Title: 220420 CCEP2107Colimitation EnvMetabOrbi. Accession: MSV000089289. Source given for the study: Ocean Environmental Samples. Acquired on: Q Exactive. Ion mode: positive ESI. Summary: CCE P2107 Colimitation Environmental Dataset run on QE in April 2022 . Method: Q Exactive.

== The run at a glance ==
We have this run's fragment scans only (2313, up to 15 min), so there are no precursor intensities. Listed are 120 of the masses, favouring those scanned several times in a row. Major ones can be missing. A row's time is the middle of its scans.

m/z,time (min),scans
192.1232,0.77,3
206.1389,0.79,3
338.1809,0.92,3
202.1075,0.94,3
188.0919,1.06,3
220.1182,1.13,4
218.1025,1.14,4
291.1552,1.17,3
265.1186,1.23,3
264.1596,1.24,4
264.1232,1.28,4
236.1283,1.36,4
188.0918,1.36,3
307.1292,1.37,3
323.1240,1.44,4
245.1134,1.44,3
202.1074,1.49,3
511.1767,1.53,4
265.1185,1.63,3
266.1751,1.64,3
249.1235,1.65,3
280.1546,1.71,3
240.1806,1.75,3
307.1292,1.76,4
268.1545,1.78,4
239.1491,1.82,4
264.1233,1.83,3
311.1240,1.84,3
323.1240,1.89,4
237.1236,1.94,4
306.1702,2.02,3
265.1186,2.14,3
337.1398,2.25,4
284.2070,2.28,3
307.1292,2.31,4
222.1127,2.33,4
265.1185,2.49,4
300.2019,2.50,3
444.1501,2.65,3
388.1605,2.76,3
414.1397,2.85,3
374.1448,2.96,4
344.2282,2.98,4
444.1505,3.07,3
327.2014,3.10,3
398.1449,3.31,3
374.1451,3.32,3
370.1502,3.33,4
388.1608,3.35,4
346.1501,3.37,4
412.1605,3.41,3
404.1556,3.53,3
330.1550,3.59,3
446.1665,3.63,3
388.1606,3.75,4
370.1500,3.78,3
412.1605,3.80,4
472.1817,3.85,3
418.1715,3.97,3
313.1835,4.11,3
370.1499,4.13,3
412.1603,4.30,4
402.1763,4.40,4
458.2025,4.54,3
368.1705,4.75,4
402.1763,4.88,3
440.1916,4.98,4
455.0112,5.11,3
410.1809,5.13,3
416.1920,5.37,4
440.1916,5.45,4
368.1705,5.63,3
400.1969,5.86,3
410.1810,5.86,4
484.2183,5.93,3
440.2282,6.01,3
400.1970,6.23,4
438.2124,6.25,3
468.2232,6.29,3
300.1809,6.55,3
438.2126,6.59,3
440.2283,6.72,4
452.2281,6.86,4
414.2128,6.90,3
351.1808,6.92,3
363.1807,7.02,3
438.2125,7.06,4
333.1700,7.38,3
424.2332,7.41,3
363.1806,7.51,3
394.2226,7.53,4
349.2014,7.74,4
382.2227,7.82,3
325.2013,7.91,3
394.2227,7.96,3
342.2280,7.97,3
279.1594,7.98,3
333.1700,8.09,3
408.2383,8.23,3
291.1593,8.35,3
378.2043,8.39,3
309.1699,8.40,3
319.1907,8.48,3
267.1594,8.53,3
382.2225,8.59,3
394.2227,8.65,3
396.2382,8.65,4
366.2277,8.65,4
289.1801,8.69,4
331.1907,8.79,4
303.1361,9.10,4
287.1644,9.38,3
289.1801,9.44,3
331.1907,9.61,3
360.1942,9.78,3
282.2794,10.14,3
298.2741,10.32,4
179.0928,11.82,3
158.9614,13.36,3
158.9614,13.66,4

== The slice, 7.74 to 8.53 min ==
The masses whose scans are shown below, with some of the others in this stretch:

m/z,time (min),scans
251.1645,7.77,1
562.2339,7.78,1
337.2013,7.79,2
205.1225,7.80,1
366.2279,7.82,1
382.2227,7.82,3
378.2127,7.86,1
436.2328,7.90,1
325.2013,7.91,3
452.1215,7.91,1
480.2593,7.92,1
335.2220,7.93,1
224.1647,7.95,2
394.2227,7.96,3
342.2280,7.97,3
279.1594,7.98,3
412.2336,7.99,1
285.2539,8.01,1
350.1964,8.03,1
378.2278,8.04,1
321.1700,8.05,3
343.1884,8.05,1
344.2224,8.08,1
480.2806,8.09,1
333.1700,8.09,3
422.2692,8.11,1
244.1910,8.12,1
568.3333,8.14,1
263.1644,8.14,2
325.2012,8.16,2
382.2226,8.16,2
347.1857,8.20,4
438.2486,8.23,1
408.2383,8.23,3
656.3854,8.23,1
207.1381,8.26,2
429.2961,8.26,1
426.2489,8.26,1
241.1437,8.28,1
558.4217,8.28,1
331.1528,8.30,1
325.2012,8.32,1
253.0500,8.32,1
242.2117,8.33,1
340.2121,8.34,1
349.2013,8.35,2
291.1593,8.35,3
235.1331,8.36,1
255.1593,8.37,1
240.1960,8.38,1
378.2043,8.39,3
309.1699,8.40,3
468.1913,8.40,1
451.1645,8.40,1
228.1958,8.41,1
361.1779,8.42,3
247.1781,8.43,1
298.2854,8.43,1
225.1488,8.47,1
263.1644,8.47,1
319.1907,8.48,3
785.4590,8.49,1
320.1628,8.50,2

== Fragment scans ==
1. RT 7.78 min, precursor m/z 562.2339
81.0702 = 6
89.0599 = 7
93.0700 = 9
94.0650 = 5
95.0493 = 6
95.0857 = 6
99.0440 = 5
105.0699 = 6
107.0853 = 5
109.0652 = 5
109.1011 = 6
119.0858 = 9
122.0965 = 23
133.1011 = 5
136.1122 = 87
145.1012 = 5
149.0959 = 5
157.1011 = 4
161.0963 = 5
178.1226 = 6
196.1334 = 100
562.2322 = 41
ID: Candidate ion formulas, none certain: C21H40NO16+, score 0.81; C34H32N3O5+, score 0.16. If C21H40NO16+: assigned product ions: 196.1334 C11H18NO2+, 178.1226 C11H16NO+, 161.0963 C11H13O+, 157.1011 C12H13+, 149.0959 C10H13O+, 136.1122 C9H14N+, 122.0965 C8H12N+, 119.0858 C9H11+, 109.1011 C8H13+, 109.0652 C7H9O+, 107.0853 C8H11+, 105.0699 C8H9+, 99.0440 C5H7O2+, 95.0857 C7H11+, 95.0493 C6H7O+, 94.0650 C6H8N+, 93.0700 C7H9+, 89.0599 C4H9O2+, 81.0702 C6H9+. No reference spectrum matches.

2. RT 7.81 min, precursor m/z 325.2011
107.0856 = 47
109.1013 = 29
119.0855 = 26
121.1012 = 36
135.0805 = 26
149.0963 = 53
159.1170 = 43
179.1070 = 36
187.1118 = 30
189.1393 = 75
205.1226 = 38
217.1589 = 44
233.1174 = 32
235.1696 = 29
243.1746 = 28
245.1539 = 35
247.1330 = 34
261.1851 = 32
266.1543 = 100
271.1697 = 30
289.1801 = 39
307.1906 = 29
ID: C18H29O5+; most likely C18H28O5 as [M+H]+. No structure assigned. Confidence 0.79.
Peak formulas, by exact mass:
m/z 107.0856 C8H11+
m/z 109.1013 C8H13+
m/z 119.0855 C9H11+
m/z 149.0963 C10H13O+
m/z 159.1170 C12H15+
m/z 179.1070 C11H15O2+
m/z 205.1226 C13H17O2+
m/z 217.1589 C15H21O+
m/z 235.1696 C15H23O2+
m/z 243.1746 C17H23O+
m/z 245.1539 C16H21O2+
m/z 247.1330 C15H19O3+
m/z 261.1851 C17H25O2+
m/z 271.1697 C18H23O2+
m/z 289.1801 C18H25O3+
m/z 307.1906 C18H27O4+

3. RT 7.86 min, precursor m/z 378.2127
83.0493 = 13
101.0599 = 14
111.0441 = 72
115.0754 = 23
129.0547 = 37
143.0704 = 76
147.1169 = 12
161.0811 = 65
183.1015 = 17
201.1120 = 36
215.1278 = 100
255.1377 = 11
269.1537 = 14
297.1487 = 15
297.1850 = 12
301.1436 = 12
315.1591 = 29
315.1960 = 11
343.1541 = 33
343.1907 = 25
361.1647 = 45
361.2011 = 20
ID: Tentatively 9-[2-(5-carboxypentanoyloxy)ethoxy]-9-oxononanoic acid, O=C(O)CCCCCCCC(=O)OCCOC(=O)CCCCC(=O)O or a related isomer (C17H28O8, [M+NH4]+). Confidence 0.50.
Peak formulas, by exact mass:
m/z 83.0493 C5H7O+
m/z 101.0599 C5H9O2+
m/z 111.0441 C6H7O2+
m/z 115.0754 C6H11O2+
m/z 129.0547 C6H9O3+
m/z 143.0704 C7H11O3+
m/z 147.1169 C11H15+
m/z 161.0811 C7H13O4+
m/z 183.1015 C10H15O3+
m/z 201.1120 C10H17O4+
m/z 215.1278 C11H19O4+

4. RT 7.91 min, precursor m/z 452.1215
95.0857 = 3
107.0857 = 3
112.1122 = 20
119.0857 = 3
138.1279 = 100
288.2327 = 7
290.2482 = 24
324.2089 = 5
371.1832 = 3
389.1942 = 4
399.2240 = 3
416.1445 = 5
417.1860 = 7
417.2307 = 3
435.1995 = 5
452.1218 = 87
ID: By mass alone: 138.1279 C9H16N+, 112.1122 C7H14N+. No formula scored well. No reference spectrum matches.

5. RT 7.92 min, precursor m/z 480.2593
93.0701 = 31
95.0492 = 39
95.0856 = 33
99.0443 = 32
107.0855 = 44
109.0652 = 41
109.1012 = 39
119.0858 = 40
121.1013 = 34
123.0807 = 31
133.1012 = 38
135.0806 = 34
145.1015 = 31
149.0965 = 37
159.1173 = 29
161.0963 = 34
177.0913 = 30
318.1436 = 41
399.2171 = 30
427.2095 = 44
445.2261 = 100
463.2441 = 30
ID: The ion is C25H38NO8+. Confidence 0.98.
Peak formulas, by exact mass:
m/z 93.0701 C7H9+
m/z 95.0492 C6H7O+
m/z 95.0856 C7H11+
m/z 99.0443 C5H7O2+
m/z 107.0855 C8H11+
m/z 109.0652 C7H9O+
m/z 109.1012 C8H13+
m/z 119.0858 C9H11+
m/z 123.0807 C8H11O+
m/z 149.0965 C10H13O+
m/z 159.1173 C12H15+
m/z 161.0963 C11H13O+
m/z 177.0913 C11H13O2+
m/z 399.2171 C24H31O5+

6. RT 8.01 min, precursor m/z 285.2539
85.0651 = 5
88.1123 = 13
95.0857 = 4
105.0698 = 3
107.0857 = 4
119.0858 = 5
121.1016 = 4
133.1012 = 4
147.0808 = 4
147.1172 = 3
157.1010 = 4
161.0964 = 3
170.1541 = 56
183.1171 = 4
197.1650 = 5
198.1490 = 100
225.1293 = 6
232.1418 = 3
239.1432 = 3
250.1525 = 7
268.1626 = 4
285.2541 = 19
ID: Tentatively N,N'-dipentylhexanediamide, CCCCCNC(=O)CCCCC(=O)NCCCCC (C16H32N2O2, [M+H]+). Confidence 0.55.
Ranked candidates for C16H32N2O2 [M+H]+:
N,N'-dipentylhexanediamide, CCCCCNC(=O)CCCCC(=O)NCCCCC: 0.55
N,N'-bis(3-methylbutyl)hexanediamide, CC(C)CCNC(=O)CCCCC(=O)NCCC(C)C: 0.06
not listed: 0.39
Peak formulas, by exact mass:
m/z 85.0651 C5H9O+
m/z 88.1123 C5H14N+
m/z 119.0858 C9H11+
m/z 170.1541 C10H20NO+
m/z 197.1650 C11H21N2O+
m/z 198.1490 C11H20NO2+
m/z 285.2541 precursor

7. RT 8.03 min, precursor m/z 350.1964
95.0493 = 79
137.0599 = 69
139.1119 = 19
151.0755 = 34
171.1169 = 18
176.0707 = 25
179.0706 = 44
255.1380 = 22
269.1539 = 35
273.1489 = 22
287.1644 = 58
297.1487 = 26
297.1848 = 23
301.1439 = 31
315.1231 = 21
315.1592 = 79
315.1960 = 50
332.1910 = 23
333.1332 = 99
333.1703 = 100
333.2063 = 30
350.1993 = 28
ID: The ion is C19H28NO5+. Confidence 1.00.
Peak formulas, by exact mass:
m/z 95.0493 C6H7O+
m/z 137.0599 C8H9O2+
m/z 139.1119 C9H15O+
m/z 151.0755 C9H11O2+
m/z 171.1169 C13H15+
m/z 176.0707 C10H10NO2+
m/z 179.0706 C10H11O3+
m/z 255.1380 C17H19O2+
m/z 269.1539 C18H21O2+
m/z 273.1489 C17H21O3+
m/z 287.1644 C18H23O3+
m/z 297.1487 C19H21O3+
m/z 301.1439 C18H21O4+
m/z 315.1592 C19H23O4+
m/z 333.1703 C19H25O5+
m/z 350.1993 precursor

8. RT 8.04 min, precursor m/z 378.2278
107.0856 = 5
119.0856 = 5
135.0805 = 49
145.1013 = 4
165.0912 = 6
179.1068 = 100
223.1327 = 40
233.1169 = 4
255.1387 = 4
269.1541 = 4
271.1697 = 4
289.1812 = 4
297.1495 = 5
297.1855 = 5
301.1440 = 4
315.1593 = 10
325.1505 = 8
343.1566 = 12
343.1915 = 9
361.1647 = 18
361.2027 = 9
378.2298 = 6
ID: Tentatively CC(C)(c1ccc(OCCO)cc1)c1ccc(OCCOCCO)cc1 or a related isomer (C21H28O5, [M+NH4]+). Confidence 0.51.
Ranked candidates for C21H28O5 [M+NH4]+:
CC(C)(c1ccc(OCCO)cc1)c1ccc(OCCOCCO)cc1: 0.24
not listed: 0.76
Peak formulas, by exact mass:
m/z 107.0856 C8H11+
m/z 119.0856 C9H11+
m/z 165.0912 C10H13O2+
m/z 179.1068 C11H15O2+
m/z 223.1327 C13H19O3+
m/z 233.1169 C14H17O3+
m/z 269.1541 C18H21O2+
m/z 271.1697 C18H23O2+
m/z 297.1495 C19H21O3+
m/z 297.1855 C20H25O2+
m/z 301.1440 C18H21O4+
m/z 315.1593 C19H23O4+
m/z 343.1915 C21H27O4+
m/z 361.2027 C21H29O5+
m/z 378.2298 precursor

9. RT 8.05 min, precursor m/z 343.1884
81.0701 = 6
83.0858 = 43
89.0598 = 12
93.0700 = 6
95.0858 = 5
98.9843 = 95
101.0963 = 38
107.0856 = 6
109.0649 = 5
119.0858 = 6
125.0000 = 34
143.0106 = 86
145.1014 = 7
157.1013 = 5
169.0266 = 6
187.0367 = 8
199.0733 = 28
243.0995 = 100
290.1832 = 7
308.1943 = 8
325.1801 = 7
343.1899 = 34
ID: Tentatively bis(2-butoxyethyl) 2-hydroxyethyl phosphate, CCCCOCCOP(=O)(OCCO)OCCOCCCC (C14H31O7P, [M+H]+). Confidence 0.61. Class: Organic phosphoric acids and derivatives.
Ranked candidates for C14H31O7P [M+H]+:
bis(2-butoxyethyl) 2-hydroxyethyl phosphate, CCCCOCCOP(=O)(OCCO)OCCOCCCC: 0.61
CCCCOCCOCCOP(=O)(O)OCCOCCCC (in silico): 0.05
not listed: 0.34
Peak formulas, by exact mass:
m/z 81.0701 C6H9+
m/z 83.0858 C6H11+
m/z 89.0598 C4H9O2+
m/z 93.0700 C7H9+
m/z 95.0858 C7H11+
m/z 98.9843 H4O4P+
m/z 101.0963 C6H13O+
m/z 107.0856 C8H11+
m/z 109.0649 C7H9O+
m/z 119.0858 C9H11+
m/z 125.0000 C2H6O4P+
m/z 143.0106 C2H8O5P+
m/z 157.1013 C12H13+
m/z 169.0266 C4H10O5P+
m/z 187.0367 C4H12O6P+
m/z 199.0733 C6H16O5P+
m/z 243.0995 C8H20O6P+
m/z 343.1899 precursor

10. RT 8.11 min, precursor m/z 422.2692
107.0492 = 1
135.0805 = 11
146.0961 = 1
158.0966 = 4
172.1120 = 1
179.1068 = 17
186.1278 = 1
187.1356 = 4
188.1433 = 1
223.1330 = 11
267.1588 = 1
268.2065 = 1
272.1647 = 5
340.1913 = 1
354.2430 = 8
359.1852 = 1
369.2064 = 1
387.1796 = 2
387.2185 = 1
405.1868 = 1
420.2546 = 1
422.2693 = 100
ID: Ion formula probably C27H36NO3+. Confidence 0.55.
Peak formulas, by exact mass:
m/z 107.0492 C7H7O+
m/z 158.0966 C11H12N+
m/z 172.1120 C12H14N+
m/z 179.1068 C11H15O2+
m/z 186.1278 C13H16N+
m/z 187.1356 C13H17N+•
m/z 223.1330 C13H19O3+
m/z 268.2065 C19H26N+
m/z 272.1647 C17H22NO2+
m/z 340.1913 C21H26NO3+
m/z 354.2430 C23H32NO2+
m/z 422.2693 precursor

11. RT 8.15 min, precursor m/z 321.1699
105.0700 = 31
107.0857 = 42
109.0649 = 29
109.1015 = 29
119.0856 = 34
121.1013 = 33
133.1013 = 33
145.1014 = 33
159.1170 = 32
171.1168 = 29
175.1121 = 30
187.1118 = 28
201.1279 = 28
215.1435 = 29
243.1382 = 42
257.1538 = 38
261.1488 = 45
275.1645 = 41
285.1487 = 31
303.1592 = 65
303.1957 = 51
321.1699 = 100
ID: C18H25O5+; most likely C18H24O5 as [M+H]+. No structure assigned. Confidence 0.86.
Peak formulas, by exact mass:
m/z 105.0700 C8H9+
m/z 107.0857 C8H11+
m/z 109.0649 C7H9O+
m/z 109.1015 C8H13+
m/z 119.0856 C9H11+
m/z 159.1170 C12H15+
m/z 171.1168 C13H15+
m/z 175.1121 C12H15O+
m/z 187.1118 C13H15O+
m/z 201.1279 C14H17O+
m/z 215.1435 C15H19O+
m/z 243.1382 C16H19O2+
m/z 257.1538 C17H21O2+
m/z 261.1488 C16H21O3+
m/z 275.1645 C17H23O3+
m/z 285.1487 C18H21O3+
m/z 303.1592 C18H23O4+
m/z 321.1699 precursor

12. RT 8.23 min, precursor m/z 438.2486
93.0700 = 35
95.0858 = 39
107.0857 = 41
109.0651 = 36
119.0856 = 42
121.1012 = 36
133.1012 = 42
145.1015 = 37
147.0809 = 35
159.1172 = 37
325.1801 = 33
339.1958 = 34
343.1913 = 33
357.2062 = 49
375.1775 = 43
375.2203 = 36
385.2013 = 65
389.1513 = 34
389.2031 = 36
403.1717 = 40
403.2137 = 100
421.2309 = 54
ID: C23H36NO7+; most likely C23H32O7 as [M+NH4]+. No structure assigned. Confidence 0.97.
Peak formulas, by exact mass:
m/z 93.0700 C7H9+
m/z 95.0858 C7H11+
m/z 107.0857 C8H11+
m/z 109.0651 C7H9O+
m/z 119.0856 C9H11+
m/z 147.0809 C10H11O+
m/z 159.1172 C12H15+
m/z 325.1801 C21H25O3+
m/z 339.1958 C22H27O3+
m/z 343.1913 C21H27O4+
m/z 357.2062 C22H29O4+
m/z 385.2013 C23H29O5+

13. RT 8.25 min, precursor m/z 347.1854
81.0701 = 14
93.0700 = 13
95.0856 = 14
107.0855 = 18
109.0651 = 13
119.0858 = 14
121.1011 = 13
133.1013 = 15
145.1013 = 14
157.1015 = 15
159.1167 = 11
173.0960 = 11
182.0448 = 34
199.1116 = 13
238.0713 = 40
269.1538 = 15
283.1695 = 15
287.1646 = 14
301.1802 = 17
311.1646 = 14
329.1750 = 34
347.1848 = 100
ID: The ion is C20H27O5+. Confidence 1.00.
Peak formulas, by exact mass:
m/z 81.0701 C6H9+
m/z 93.0700 C7H9+
m/z 95.0856 C7H11+
m/z 107.0855 C8H11+
m/z 109.0651 C7H9O+
m/z 119.0858 C9H11+
m/z 157.1015 C12H13+
m/z 159.1167 C12H15+
m/z 173.0960 C12H13O+
m/z 199.1116 C14H15O+
m/z 269.1538 C18H21O2+
m/z 283.1695 C19H23O2+
m/z 287.1646 C18H23O3+
m/z 301.1802 C19H25O3+
m/z 311.1646 C20H23O3+
m/z 329.1750 C20H25O4+
m/z 347.1848 precursor

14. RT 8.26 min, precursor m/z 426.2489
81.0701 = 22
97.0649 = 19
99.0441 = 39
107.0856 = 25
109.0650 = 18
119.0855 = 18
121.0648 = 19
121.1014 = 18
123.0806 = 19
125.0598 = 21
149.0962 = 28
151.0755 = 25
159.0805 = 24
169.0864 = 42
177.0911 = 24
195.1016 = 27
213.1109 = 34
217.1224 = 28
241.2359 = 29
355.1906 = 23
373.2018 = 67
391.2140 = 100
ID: C22H36NO7+; most likely C22H32O7 as [M+NH4]+. No structure assigned. Confidence 0.98.
Peak formulas, by exact mass:
m/z 81.0701 C6H9+
m/z 97.0649 C6H9O+
m/z 99.0441 C5H7O2+
m/z 107.0856 C8H11+
m/z 109.0650 C7H9O+
m/z 119.0855 C9H11+
m/z 121.0648 C8H9O+
m/z 123.0806 C8H11O+
m/z 125.0598 C7H9O2+
m/z 149.0962 C10H13O+
m/z 151.0755 C9H11O2+
m/z 159.0805 C11H11O+
m/z 169.0864 C9H13O3+
m/z 177.0911 C11H13O2+
m/z 195.1016 C11H15O3+
m/z 217.1224 C14H17O2+
m/z 355.1906 C22H27O4+
m/z 373.2018 C22H29O5+

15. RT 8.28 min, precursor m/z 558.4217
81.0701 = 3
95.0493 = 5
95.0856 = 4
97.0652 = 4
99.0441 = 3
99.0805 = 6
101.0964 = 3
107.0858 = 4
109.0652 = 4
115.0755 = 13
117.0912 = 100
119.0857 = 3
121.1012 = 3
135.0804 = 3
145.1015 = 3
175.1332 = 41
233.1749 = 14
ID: Tentatively PPG (9), CC(O)COC(C)COC(C)COC(C)COC(C)COC(C)COC(C)COC(C)COC(C)CO (C27H56O10, [M+NH4]+). Confidence 0.64. Class: Organooxygen compounds.
Ranked candidates for C27H56O10 [M+NH4]+:
PPG (9), CC(O)COC(C)COC(C)COC(C)COC(C)COC(C)COC(C)COC(C)COC(C)CO: 0.64
not listed: 0.36
Peak formulas, by exact mass:
m/z 95.0493 C6H7O+
m/z 95.0856 C7H11+
m/z 97.0652 C6H9O+
m/z 99.0805 C6H11O+
m/z 107.0858 C8H11+
m/z 115.0755 C6H11O2+
m/z 117.0912 C6H13O2+
m/z 175.1332 C9H19O3+
m/z 233.1749 C12H25O4+

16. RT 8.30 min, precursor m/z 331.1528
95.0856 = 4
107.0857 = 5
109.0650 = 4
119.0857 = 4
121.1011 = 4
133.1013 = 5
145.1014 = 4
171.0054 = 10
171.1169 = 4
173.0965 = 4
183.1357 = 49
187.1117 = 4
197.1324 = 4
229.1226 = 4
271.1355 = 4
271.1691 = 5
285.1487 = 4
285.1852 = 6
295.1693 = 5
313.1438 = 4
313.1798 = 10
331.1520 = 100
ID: Tentatively Mono-hydroxy-isononyl phthalate, CC(O)CCC(C)CCCOC(=O)c1ccccc1C(=O)O or a related isomer (C17H24O5, [M+Na]+). Confidence 0.54.
Peak formulas, by exact mass:
m/z 95.0856 C7H11+
m/z 107.0857 C8H11+
m/z 109.0650 C7H9O+
m/z 119.0857 C9H11+
m/z 171.1169 C13H15+
m/z 173.0965 C12H13O+
m/z 183.1357 C9H20NaO2+
m/z 187.1117 C13H15O+
m/z 197.1324 C15H17+
m/z 229.1226 C15H17O2+
m/z 331.1520 precursor

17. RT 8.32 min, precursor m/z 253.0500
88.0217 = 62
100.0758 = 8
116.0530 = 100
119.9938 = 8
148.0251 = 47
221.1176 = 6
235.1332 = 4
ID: C8H17N2OS3+; most likely C8H16N2OS3 as [M+H]+. No structure assigned. Confidence 0.98.
Ranked candidates for C8H16N2OS3 [M+H]+:
CCN(CC)C(=S)SSC(=O)N(C)C (in silico): 0.07
CCN(CC)C(=O)SSC(=S)N(C)C (in silico): 0.06
not listed: 0.87
Peak formulas, by exact mass:
m/z 88.0217 C3H6NS+
m/z 100.0758 C5H10NO+
m/z 116.0530 C5H10NS+
m/z 119.9938 C3H6NS2+
m/z 148.0251 C5H10NS2+

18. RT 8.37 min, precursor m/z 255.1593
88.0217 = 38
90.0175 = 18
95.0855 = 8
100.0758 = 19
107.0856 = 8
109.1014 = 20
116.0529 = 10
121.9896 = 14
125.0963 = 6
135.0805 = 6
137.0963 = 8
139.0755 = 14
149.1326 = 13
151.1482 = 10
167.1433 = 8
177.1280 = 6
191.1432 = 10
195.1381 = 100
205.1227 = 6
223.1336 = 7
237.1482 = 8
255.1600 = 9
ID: C14H23O4+; most likely C14H22O4 as [M+H]+. No structure assigned. Confidence 0.84.
Peak formulas, by exact mass:
m/z 95.0855 C7H11+
m/z 107.0856 C8H11+
m/z 109.1014 C8H13+
m/z 125.0963 C8H13O+
m/z 137.0963 C9H13O+
m/z 139.0755 C8H11O2+
m/z 149.1326 C11H17+
m/z 151.1482 C11H19+
m/z 167.1433 C11H19O+
m/z 177.1280 C12H17O+
m/z 191.1432 C13H19O+
m/z 195.1381 C12H19O2+
m/z 205.1227 C13H17O2+
m/z 223.1336 C13H19O3+
m/z 237.1482 C14H21O3+
m/z 255.1600 precursor

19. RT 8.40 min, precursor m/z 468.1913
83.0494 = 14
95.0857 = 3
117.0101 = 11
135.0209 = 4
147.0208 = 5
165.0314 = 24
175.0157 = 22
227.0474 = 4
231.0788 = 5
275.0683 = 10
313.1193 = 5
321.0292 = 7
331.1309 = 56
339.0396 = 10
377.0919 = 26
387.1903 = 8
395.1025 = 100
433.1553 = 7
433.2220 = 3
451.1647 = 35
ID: Losses from the precursor: NH3 to 451.1647. By mass alone: 83.0494 C5H7O+. No formula scored well. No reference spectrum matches.

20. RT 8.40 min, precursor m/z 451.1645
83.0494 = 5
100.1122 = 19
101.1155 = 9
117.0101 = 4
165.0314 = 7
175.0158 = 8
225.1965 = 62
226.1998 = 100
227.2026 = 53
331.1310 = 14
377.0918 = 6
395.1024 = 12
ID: Losses from the precursor: C4H8 to 395.1024. By mass alone: 100.1122 C6H14N+, 83.0494 C5H7O+. No formula scored well. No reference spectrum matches.

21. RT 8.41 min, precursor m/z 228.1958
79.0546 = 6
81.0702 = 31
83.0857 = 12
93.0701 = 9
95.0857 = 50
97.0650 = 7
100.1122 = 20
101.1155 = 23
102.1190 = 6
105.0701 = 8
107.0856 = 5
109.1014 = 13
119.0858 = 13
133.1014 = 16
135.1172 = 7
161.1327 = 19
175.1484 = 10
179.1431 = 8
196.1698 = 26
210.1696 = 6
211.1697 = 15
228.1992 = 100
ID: Losses from the precursor: NH3 to 211.1697, CH4O to 196.1698. Candidate ion formulas, none certain: C13H26NO2+, score 0.88. The first would be C13H25NO2 as [M+H]+. If C13H26NO2+: fragments: 211.1697 C13H23O2+, 196.1698 C12H22NO+, 179.1431 C12H19O+, 175.1484 C13H19+, 161.1327 C12H17+, 135.1172 C10H15+, 119.0858 C9H11+, 109.1014 C8H13+, 107.0856 C8H11+, 105.0701 C8H9+, 100.1122 C6H14N+, 97.0650 C6H9O+, 95.0857 C7H11+, 93.0701 C7H9+, 83.0857 C6H11+, 81.0702 C6H9+, 79.0546 C6H7+. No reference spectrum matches.

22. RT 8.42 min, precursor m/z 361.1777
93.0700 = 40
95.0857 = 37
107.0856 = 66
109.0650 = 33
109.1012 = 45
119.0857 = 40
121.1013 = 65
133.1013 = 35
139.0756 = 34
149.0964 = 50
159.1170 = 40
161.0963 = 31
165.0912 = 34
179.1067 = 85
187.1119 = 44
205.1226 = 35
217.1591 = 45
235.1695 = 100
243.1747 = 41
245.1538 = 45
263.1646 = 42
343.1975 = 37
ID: Ion formula probably C18H30ClO5+. This ion alone may not settle the call. Confidence 0.72.
Peak formulas, by exact mass:
m/z 93.0700 C7H9+
m/z 95.0857 C7H11+
m/z 107.0856 C8H11+
m/z 109.0650 C7H9O+
m/z 109.1012 C8H13+
m/z 119.0857 C9H11+
m/z 139.0756 C8H11O2+
m/z 149.0964 C10H13O+
m/z 159.1170 C12H15+
m/z 161.0963 C11H13O+
m/z 165.0912 C10H13O2+
m/z 179.1067 C11H15O2+
m/z 187.1119 C13H15O+
m/z 217.1591 C15H21O+
m/z 235.1695 C15H23O2+
m/z 243.1747 C17H23O+
m/z 245.1538 C16H21O2+
m/z 263.1646 C16H23O3+

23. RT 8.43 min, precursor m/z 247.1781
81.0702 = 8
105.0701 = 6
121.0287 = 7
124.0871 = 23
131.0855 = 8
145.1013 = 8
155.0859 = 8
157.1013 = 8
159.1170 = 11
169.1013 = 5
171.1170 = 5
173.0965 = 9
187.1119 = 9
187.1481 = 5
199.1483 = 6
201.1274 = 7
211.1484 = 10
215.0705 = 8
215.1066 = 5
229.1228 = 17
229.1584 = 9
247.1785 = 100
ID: Ion formula probably C13H24N2NaO+. This ion alone may not settle the call.

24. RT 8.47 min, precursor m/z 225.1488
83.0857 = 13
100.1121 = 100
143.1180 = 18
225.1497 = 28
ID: The ion is C13H21O3+. A better scan would help confirm this.

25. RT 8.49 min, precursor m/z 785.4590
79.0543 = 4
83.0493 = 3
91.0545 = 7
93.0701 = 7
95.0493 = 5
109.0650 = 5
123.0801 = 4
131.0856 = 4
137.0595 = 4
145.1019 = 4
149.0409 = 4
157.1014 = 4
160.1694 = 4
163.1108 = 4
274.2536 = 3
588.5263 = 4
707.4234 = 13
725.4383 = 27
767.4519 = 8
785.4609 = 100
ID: Losses from the precursor: C2H4O2 to 725.4383. By mass alone: 160.1694 C9H22NO+, 157.1014 C12H13+, 131.0856 C10H11+, 123.0801 C8H11O+, 109.0650 C7H9O+, 95.0493 C6H7O+, 93.0701 C7H9+, 91.0545 C7H7+, 83.0493 C5H7O+, 79.0543 C6H7+. Possible markers: 91.0545 (benzyl or tropylium). No formula scored well. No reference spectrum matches.

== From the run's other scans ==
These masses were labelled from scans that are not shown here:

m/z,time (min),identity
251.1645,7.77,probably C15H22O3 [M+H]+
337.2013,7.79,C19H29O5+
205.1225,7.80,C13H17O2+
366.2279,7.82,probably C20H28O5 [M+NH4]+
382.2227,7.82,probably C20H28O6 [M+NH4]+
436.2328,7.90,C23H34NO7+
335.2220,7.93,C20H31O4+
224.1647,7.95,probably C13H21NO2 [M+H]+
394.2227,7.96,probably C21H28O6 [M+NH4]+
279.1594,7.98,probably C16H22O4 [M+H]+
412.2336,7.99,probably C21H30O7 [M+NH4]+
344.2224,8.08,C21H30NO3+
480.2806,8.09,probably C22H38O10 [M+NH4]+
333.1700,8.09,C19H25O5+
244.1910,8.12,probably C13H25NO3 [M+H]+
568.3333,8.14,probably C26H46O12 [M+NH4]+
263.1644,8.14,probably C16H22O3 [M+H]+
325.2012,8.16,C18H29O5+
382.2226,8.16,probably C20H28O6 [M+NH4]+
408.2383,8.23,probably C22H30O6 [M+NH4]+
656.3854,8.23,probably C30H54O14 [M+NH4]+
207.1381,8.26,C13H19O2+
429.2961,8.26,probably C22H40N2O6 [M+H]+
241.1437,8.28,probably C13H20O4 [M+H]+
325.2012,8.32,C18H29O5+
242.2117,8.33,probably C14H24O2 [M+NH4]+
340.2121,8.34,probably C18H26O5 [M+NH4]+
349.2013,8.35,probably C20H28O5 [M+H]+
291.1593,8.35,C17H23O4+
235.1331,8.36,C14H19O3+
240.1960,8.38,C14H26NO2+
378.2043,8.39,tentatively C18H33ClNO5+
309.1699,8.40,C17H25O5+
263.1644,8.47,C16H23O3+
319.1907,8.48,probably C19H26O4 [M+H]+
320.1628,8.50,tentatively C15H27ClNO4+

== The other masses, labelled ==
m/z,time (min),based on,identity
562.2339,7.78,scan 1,unknown
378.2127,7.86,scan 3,"tentatively 9-[2-(5-carboxypentanoyloxy)ethoxy]-9-oxononanoic acid or an isomer, C17H28O8 [M+NH4]+, usually a lab contaminant"
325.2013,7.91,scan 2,probably C18H28O5 [M+H]+
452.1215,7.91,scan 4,unknown
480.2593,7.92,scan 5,C25H38NO8+
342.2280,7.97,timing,probably [M+NH4]+ of the molecule that gives 325.2013 (C18H28O5)
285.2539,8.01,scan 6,"tentatively N,N'-dipentylhexanediamide, C16H32N2O2 [M+H]+, usually a lab contaminant"
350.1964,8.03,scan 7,C19H28NO5+
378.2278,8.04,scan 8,"tentatively CC(C)(c1ccc(OCCO)cc1)c1ccc(OCCOCCO)cc1 or an isomer, C21H28O5 [M+NH4]+, usually a lab contaminant"
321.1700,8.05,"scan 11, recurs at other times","probably C18H24O5 [M+H]+ (perhaps background, or a peak's tail)"
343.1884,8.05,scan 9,"tentatively bis(2-butoxyethyl) 2-hydroxyethyl phosphate, C14H31O7P [M+H]+, usually a lab contaminant"
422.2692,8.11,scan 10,tentatively C27H36NO3+
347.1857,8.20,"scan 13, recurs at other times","C20H27O5+ (perhaps background, or a peak's tail)"
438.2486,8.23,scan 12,probably C23H32O7 [M+NH4]+
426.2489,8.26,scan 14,probably C22H32O7 [M+NH4]+
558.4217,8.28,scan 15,"tentatively PPG (9), C27H56O10 [M+NH4]+, usually a lab contaminant"
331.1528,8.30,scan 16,"tentatively Mono-hydroxy-isononyl phthalate or an isomer, C17H24O5 [M+Na]+, usually a lab contaminant"
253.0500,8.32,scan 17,probably C8H16N2OS3 [M+H]+
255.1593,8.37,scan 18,probably C14H22O4 [M+H]+
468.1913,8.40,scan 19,unknown
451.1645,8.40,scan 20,unknown
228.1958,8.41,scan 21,unknown
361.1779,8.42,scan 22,tentatively C18H30ClO5+
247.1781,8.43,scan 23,tentatively C13H24N2NaO+
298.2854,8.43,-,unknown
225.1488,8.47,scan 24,probably C13H21O3+
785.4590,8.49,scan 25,unknown

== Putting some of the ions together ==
- At 7.91 min, 2 masses probably come from one molecule, C18H28O5: 325.2013 [M+H]+ and 342.2280 [M+NH4]+.